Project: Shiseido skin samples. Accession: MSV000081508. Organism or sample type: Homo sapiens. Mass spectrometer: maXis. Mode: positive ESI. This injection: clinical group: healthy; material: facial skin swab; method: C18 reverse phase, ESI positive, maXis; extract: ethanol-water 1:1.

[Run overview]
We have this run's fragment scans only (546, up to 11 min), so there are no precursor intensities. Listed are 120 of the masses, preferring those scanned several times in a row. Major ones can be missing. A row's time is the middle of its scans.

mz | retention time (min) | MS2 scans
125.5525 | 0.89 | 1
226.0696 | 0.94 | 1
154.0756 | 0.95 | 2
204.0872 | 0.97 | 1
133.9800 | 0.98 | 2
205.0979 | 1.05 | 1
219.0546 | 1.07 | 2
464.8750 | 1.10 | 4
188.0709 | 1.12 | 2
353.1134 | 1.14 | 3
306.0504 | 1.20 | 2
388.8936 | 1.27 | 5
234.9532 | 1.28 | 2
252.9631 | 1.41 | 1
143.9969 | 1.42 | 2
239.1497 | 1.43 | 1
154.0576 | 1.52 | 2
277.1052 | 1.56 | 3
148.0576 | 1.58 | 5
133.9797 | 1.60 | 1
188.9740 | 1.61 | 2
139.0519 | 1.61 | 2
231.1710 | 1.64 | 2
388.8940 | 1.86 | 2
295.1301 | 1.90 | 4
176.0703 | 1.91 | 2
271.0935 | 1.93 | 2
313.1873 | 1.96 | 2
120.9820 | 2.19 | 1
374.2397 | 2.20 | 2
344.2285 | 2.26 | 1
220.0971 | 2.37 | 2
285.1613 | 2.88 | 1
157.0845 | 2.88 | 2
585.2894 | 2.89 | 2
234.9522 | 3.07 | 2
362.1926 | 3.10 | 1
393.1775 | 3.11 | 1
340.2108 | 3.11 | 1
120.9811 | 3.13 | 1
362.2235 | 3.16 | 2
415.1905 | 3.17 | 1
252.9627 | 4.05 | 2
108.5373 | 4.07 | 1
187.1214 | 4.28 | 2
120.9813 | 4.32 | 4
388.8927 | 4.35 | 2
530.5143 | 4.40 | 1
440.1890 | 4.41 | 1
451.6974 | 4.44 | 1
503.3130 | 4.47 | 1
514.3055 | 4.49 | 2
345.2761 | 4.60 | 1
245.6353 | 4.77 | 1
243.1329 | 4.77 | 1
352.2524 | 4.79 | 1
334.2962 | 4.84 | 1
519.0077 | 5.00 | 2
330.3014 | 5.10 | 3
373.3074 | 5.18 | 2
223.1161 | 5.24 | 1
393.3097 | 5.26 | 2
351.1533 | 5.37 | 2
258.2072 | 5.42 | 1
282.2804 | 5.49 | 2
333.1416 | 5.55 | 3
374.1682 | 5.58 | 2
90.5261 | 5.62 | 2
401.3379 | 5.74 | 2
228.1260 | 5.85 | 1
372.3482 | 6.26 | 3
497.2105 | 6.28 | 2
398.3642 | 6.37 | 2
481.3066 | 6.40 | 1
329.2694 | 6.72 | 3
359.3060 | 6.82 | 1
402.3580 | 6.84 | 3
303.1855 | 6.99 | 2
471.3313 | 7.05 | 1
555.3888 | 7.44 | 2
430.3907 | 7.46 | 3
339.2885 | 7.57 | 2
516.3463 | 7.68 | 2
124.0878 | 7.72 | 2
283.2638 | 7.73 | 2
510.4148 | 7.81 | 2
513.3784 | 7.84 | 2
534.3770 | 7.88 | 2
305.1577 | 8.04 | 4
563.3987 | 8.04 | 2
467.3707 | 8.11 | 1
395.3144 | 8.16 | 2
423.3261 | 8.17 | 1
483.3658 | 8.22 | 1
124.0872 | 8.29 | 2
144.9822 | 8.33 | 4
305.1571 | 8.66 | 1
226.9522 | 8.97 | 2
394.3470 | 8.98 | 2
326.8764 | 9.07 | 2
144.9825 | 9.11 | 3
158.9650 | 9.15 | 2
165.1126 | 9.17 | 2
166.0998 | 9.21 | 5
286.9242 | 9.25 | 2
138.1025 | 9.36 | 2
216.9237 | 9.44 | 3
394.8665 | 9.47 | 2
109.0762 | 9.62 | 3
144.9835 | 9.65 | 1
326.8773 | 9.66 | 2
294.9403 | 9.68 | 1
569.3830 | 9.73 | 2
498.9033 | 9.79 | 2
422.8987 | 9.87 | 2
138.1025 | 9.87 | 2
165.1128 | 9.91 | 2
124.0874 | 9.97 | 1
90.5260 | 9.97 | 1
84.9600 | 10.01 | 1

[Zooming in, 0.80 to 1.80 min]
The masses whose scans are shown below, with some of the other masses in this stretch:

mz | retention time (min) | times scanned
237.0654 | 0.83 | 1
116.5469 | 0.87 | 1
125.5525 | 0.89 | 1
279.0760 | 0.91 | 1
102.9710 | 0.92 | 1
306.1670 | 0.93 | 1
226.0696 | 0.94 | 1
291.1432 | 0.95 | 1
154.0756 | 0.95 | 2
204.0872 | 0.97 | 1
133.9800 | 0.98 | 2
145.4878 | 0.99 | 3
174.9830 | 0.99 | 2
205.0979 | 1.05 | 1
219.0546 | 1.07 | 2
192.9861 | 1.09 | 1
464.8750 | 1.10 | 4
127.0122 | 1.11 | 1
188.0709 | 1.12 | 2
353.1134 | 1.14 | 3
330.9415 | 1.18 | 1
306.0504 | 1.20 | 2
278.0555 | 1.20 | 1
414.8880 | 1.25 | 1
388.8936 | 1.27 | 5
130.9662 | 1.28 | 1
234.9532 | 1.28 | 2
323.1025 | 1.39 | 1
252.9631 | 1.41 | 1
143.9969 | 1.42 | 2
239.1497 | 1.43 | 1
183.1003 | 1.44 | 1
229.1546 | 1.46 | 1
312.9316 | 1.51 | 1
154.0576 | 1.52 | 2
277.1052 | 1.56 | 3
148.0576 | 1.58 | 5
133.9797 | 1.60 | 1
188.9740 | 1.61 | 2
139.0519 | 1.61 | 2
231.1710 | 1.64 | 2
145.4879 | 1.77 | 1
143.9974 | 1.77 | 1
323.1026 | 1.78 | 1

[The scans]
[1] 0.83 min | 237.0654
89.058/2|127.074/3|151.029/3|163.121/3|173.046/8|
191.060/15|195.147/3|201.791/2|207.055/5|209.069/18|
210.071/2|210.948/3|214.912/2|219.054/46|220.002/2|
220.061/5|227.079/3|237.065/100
C14H9N2O2+; most likely C14H8N2O2 as [M+H]+. No structure assigned. This scan alone may not settle the call.
Peak formulas, by exact mass: 237.065: precursor | 209.069: C13H9N2O+ (loss of CO) | 207.055: C13H7N2O+ (loss of CH2O) | 191.060: C13H7N2+ (loss of CH2O2)
Ranked candidates for C14H8N2O2 [M+H]+: O=c1[nH]c2cc3c4c(cccc4c2[nH]c1=O)C=C3 (0.22) | O=c1ccc2nc(O)cc3c4ccccc4n1c23 (0.09) | O=c1cccc(C#CC#Cc2cccc(=O)[nH]2)[nH]1 (0.07) | something else (0.62)

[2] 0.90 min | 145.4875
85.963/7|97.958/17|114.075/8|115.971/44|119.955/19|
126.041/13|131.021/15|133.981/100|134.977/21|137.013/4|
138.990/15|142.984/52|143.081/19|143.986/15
Reads as inorganic or metal-containing ion.

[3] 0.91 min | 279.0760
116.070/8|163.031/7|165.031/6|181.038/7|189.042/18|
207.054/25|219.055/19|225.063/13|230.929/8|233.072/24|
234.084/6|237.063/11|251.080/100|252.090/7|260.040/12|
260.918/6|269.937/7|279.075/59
Ion formula probably C16H11N2O3+. This scan alone may not settle the call.
Peak formulas, by exact mass: 279.075: precursor | 251.080: C15H11N2O2+ (loss of CO) | 233.072: C15H9N2O+ (loss of CH2O2) | 207.054: C13H7N2O+ (loss of C3H4O2) | 165.031: C7H5N2O3+ (loss of C9H6)

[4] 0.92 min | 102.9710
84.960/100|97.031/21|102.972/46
Reads as inorganic or metal-containing ion. This scan alone may not settle the call.

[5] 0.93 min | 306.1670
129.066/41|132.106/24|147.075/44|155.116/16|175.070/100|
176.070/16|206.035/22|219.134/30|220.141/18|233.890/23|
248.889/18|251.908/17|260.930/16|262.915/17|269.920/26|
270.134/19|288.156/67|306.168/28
C12H24N3O6+; most likely C12H23N3O6 as [M+H]+. No structure assigned. Class: Polypeptides. This scan alone may not settle the call.
Peak formulas, by exact mass: 306.168: precursor | 288.156: C12H22N3O5+ (loss of H2O) | 219.134: C9H19N2O4+ (loss of C3H5NO2) | 176.070: C10H10NO2+ | 175.070: C6H11N2O4+ (loss of C6H13NO2) | 155.116: C8H15N2O+ (loss of C4H9NO5) | 147.075: C5H11N2O3+ (loss of C7H13NO3) | 129.066: C5H9N2O2+ (loss of C7H15NO4)

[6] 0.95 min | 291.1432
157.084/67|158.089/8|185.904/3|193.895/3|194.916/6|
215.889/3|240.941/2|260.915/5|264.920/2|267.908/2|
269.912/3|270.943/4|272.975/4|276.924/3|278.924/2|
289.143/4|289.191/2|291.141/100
Ion formula probably C11H24NaO7+. This ion alone may not settle the call.

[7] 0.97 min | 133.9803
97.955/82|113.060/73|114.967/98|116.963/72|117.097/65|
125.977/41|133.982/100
Reads as inorganic or metal-containing ion. This scan alone may not settle the call.

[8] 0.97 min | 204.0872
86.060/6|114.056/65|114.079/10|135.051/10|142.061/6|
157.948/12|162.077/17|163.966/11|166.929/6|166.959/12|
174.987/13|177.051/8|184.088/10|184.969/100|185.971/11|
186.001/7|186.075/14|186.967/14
Neutral losses: H2O to 186.075, C2H2O to 162.077. Low-mass fragments fit 114.056 C5H8NO2+, 86.060 C4H8NO+.

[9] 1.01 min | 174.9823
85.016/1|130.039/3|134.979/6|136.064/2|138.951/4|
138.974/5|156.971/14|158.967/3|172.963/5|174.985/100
Reads as inorganic or metal-containing ion.

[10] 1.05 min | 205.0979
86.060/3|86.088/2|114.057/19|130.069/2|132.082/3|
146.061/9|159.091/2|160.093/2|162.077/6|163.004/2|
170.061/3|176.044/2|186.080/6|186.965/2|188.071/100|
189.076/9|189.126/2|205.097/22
Tentatively Tryptophan, NC(Cc1c[nH]c2ccccc12)C(=O)O (C11H12N2O2, [M+H]+). This scan alone may not settle the call.
Peak formulas, by exact mass: 205.097: precursor | 188.071: C11H10NO2+ (loss of NH3) | 146.061: C9H8NO+ (loss of C2H5NO)
Ranked candidates for C11H12N2O2 [M+H]+: Tryptophan, NC(Cc1c[nH]c2ccccc12)C(=O)O (0.59) | 2-(1H-indol-3-ylmethylamino)acetic acid, O=C(O)CNCc1c[nH]c2ccccc12 (0.16) | something else (0.25)

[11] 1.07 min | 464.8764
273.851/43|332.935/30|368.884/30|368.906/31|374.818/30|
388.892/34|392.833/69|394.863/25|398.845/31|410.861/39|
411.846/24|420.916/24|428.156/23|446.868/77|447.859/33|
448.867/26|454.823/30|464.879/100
Neutral losses: H2O to 446.868.

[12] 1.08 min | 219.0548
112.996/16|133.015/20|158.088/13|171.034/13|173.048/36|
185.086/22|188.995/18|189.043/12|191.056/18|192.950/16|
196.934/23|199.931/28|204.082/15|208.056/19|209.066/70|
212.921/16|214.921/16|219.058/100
Likely calcium adduct ion: CaC7H15O5+. This scan alone may not settle the call.

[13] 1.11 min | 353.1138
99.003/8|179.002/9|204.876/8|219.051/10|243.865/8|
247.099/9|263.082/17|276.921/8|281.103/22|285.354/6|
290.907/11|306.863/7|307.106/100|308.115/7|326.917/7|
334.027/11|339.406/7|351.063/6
Ion formula probably C19H17N2O5+.
Peak formulas, by exact mass: 307.106: C18H15N2O3+ (loss of CH2O2) | 263.082: C16H11N2O2+ (loss of C3H6O3)

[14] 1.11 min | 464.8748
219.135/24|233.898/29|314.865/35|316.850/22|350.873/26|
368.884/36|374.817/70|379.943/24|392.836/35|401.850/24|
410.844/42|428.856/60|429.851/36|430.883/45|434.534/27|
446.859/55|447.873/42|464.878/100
Neutral losses: 2 H2O to 428.856, 3 H2O to 410.844.

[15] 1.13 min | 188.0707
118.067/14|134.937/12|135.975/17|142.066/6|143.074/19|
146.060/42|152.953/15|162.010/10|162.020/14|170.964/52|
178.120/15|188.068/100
Appears at about the same time as scan 10, and the two masses fit one molecule, C11H12N2O2, as [M+H]+ there and [M+H-NH3]+ here. Going by this scan only: Neutral losses: C2H2O to 146.060, CH2O2 to 142.066.

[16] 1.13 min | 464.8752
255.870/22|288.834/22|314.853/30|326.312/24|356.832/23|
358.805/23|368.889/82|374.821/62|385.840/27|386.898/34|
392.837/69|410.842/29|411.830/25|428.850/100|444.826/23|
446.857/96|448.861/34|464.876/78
Neutral losses: 2 H2O to 428.850, 3 H2O to 410.842.

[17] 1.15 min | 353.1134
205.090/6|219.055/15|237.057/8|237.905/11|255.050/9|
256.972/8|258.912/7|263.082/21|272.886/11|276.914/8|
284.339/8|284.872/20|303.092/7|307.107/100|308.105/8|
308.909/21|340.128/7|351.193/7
Ion formula probably C19H17N2O5+.
Peak formulas, by exact mass: 307.107: C18H15N2O3+ (loss of CH2O2) | 263.082: C16H11N2O2+ (loss of C3H6O3) | 237.057: C15H9O3+ (loss of C4H8N2O2)

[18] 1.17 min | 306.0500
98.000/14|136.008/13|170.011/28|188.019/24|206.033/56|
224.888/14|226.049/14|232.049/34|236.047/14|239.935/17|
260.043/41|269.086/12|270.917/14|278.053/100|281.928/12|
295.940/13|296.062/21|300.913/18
Ranked ion formulas (unconfirmed): C7H18NO8P2+, score 0.13. Neutral losses: CO to 278.053, CH2O2 to 260.043, C2H2O3 to 232.049.

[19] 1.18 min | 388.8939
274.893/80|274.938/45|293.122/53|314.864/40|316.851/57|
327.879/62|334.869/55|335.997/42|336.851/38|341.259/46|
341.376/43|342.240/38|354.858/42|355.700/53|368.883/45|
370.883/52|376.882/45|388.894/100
Neutral losses: H2O to 370.883.

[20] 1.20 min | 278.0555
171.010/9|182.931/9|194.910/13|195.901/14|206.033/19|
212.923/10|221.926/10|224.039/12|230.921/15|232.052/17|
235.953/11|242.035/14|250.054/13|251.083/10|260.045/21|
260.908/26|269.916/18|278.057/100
Neutral losses: H2O to 260.045, 2 H2O to 242.035, CH2O2 to 232.052.

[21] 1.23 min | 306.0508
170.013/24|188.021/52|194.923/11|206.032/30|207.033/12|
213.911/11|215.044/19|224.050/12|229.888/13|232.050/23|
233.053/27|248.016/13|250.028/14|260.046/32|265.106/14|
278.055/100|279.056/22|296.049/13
Neutral losses: CO to 278.055, CH2O2 to 260.046, C2H2O3 to 232.050.

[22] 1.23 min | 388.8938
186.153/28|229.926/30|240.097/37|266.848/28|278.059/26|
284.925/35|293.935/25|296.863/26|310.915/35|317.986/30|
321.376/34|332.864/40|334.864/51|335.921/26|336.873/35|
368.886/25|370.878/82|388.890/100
Neutral losses: HF to 368.886, 3 H2O to 334.864.

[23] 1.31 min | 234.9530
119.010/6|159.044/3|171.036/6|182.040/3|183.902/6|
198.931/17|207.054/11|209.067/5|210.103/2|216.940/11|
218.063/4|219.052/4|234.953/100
Reads as inorganic or metal-containing ion. This scan alone may not settle the call.

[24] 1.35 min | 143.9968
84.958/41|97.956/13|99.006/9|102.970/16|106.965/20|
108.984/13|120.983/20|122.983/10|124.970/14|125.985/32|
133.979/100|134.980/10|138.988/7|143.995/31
Reads as inorganic or metal-containing ion.

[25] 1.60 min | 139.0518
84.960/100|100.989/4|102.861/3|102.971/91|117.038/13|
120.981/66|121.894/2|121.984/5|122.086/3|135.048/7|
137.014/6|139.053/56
Reads as inorganic or metal-containing ion.

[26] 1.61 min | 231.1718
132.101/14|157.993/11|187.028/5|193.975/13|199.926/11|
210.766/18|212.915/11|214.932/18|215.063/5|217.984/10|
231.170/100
Ion formula probably C11H23N2O3+. This scan alone may not settle the call.

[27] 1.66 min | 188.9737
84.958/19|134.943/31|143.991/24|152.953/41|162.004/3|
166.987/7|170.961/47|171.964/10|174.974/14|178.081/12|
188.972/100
Reads as inorganic or metal-containing ion. This scan alone may not settle the call.

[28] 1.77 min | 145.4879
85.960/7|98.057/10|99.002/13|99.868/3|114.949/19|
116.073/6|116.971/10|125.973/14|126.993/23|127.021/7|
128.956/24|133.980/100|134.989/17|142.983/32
Reads as inorganic or metal-containing ion. This scan alone may not settle the call.

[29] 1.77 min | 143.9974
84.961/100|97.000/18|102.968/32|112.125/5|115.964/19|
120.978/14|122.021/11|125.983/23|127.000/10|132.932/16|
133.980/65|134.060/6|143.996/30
Reads as inorganic or metal-containing ion.

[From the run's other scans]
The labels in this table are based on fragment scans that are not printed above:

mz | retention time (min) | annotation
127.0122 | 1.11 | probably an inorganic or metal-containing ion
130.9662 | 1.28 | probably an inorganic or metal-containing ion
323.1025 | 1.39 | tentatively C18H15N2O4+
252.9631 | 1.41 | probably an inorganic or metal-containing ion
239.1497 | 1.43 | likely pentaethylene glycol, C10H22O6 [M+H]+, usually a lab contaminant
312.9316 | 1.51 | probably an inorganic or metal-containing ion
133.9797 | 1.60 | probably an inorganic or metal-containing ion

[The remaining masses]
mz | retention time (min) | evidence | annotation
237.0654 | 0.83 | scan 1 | probably C14H8N2O2 [M+H]+
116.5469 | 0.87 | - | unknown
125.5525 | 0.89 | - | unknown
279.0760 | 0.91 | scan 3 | tentatively C16H11N2O3+
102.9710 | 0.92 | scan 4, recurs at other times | probably an inorganic or metal-containing ion (perhaps background, or a peak's tail)
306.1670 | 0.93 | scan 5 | probably C12H23N3O6 [M+H]+
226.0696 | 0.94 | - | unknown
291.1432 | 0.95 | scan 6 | tentatively C11H24NaO7+
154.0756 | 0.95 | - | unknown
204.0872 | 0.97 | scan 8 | unknown
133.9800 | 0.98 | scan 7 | probably an inorganic or metal-containing ion
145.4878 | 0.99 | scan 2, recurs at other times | probably an inorganic or metal-containing ion (perhaps background, or a peak's tail)
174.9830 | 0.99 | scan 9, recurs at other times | probably an inorganic or metal-containing ion (perhaps background, or a peak's tail)
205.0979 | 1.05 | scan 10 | tentatively Tryptophan, C11H12N2O2 [M+H]+
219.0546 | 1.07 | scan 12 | probably a calcium adduct ion
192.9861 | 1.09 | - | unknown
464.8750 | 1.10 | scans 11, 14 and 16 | unknown
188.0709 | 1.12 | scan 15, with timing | probably [M+H-NH3]+ of the molecule that gives 205.0979 (tentatively Tryptophan)
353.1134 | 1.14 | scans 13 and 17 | tentatively C19H17N2O5+
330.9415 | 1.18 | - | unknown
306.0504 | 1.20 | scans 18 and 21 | unknown
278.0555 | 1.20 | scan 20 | unknown
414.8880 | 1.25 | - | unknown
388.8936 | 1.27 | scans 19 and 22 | unknown
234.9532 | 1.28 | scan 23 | probably an inorganic or metal-containing ion
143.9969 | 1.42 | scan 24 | probably an inorganic or metal-containing ion
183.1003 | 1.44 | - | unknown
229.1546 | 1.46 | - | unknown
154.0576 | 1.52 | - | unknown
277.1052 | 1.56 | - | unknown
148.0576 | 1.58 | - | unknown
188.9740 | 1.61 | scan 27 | probably an inorganic or metal-containing ion
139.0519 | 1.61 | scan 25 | probably an inorganic or metal-containing ion
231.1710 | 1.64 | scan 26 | tentatively C11H23N2O3+
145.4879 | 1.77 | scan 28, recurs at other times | probably an inorganic or metal-containing ion (perhaps background, or a peak's tail)
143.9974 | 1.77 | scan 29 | probably an inorganic or metal-containing ion
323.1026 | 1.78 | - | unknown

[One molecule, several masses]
- At 1.05 min, 2 masses probably come from one molecule, tentatively Tryptophan (C11H12N2O2): 205.0979 [M+H]+ and 188.0709 [M+H-NH3]+.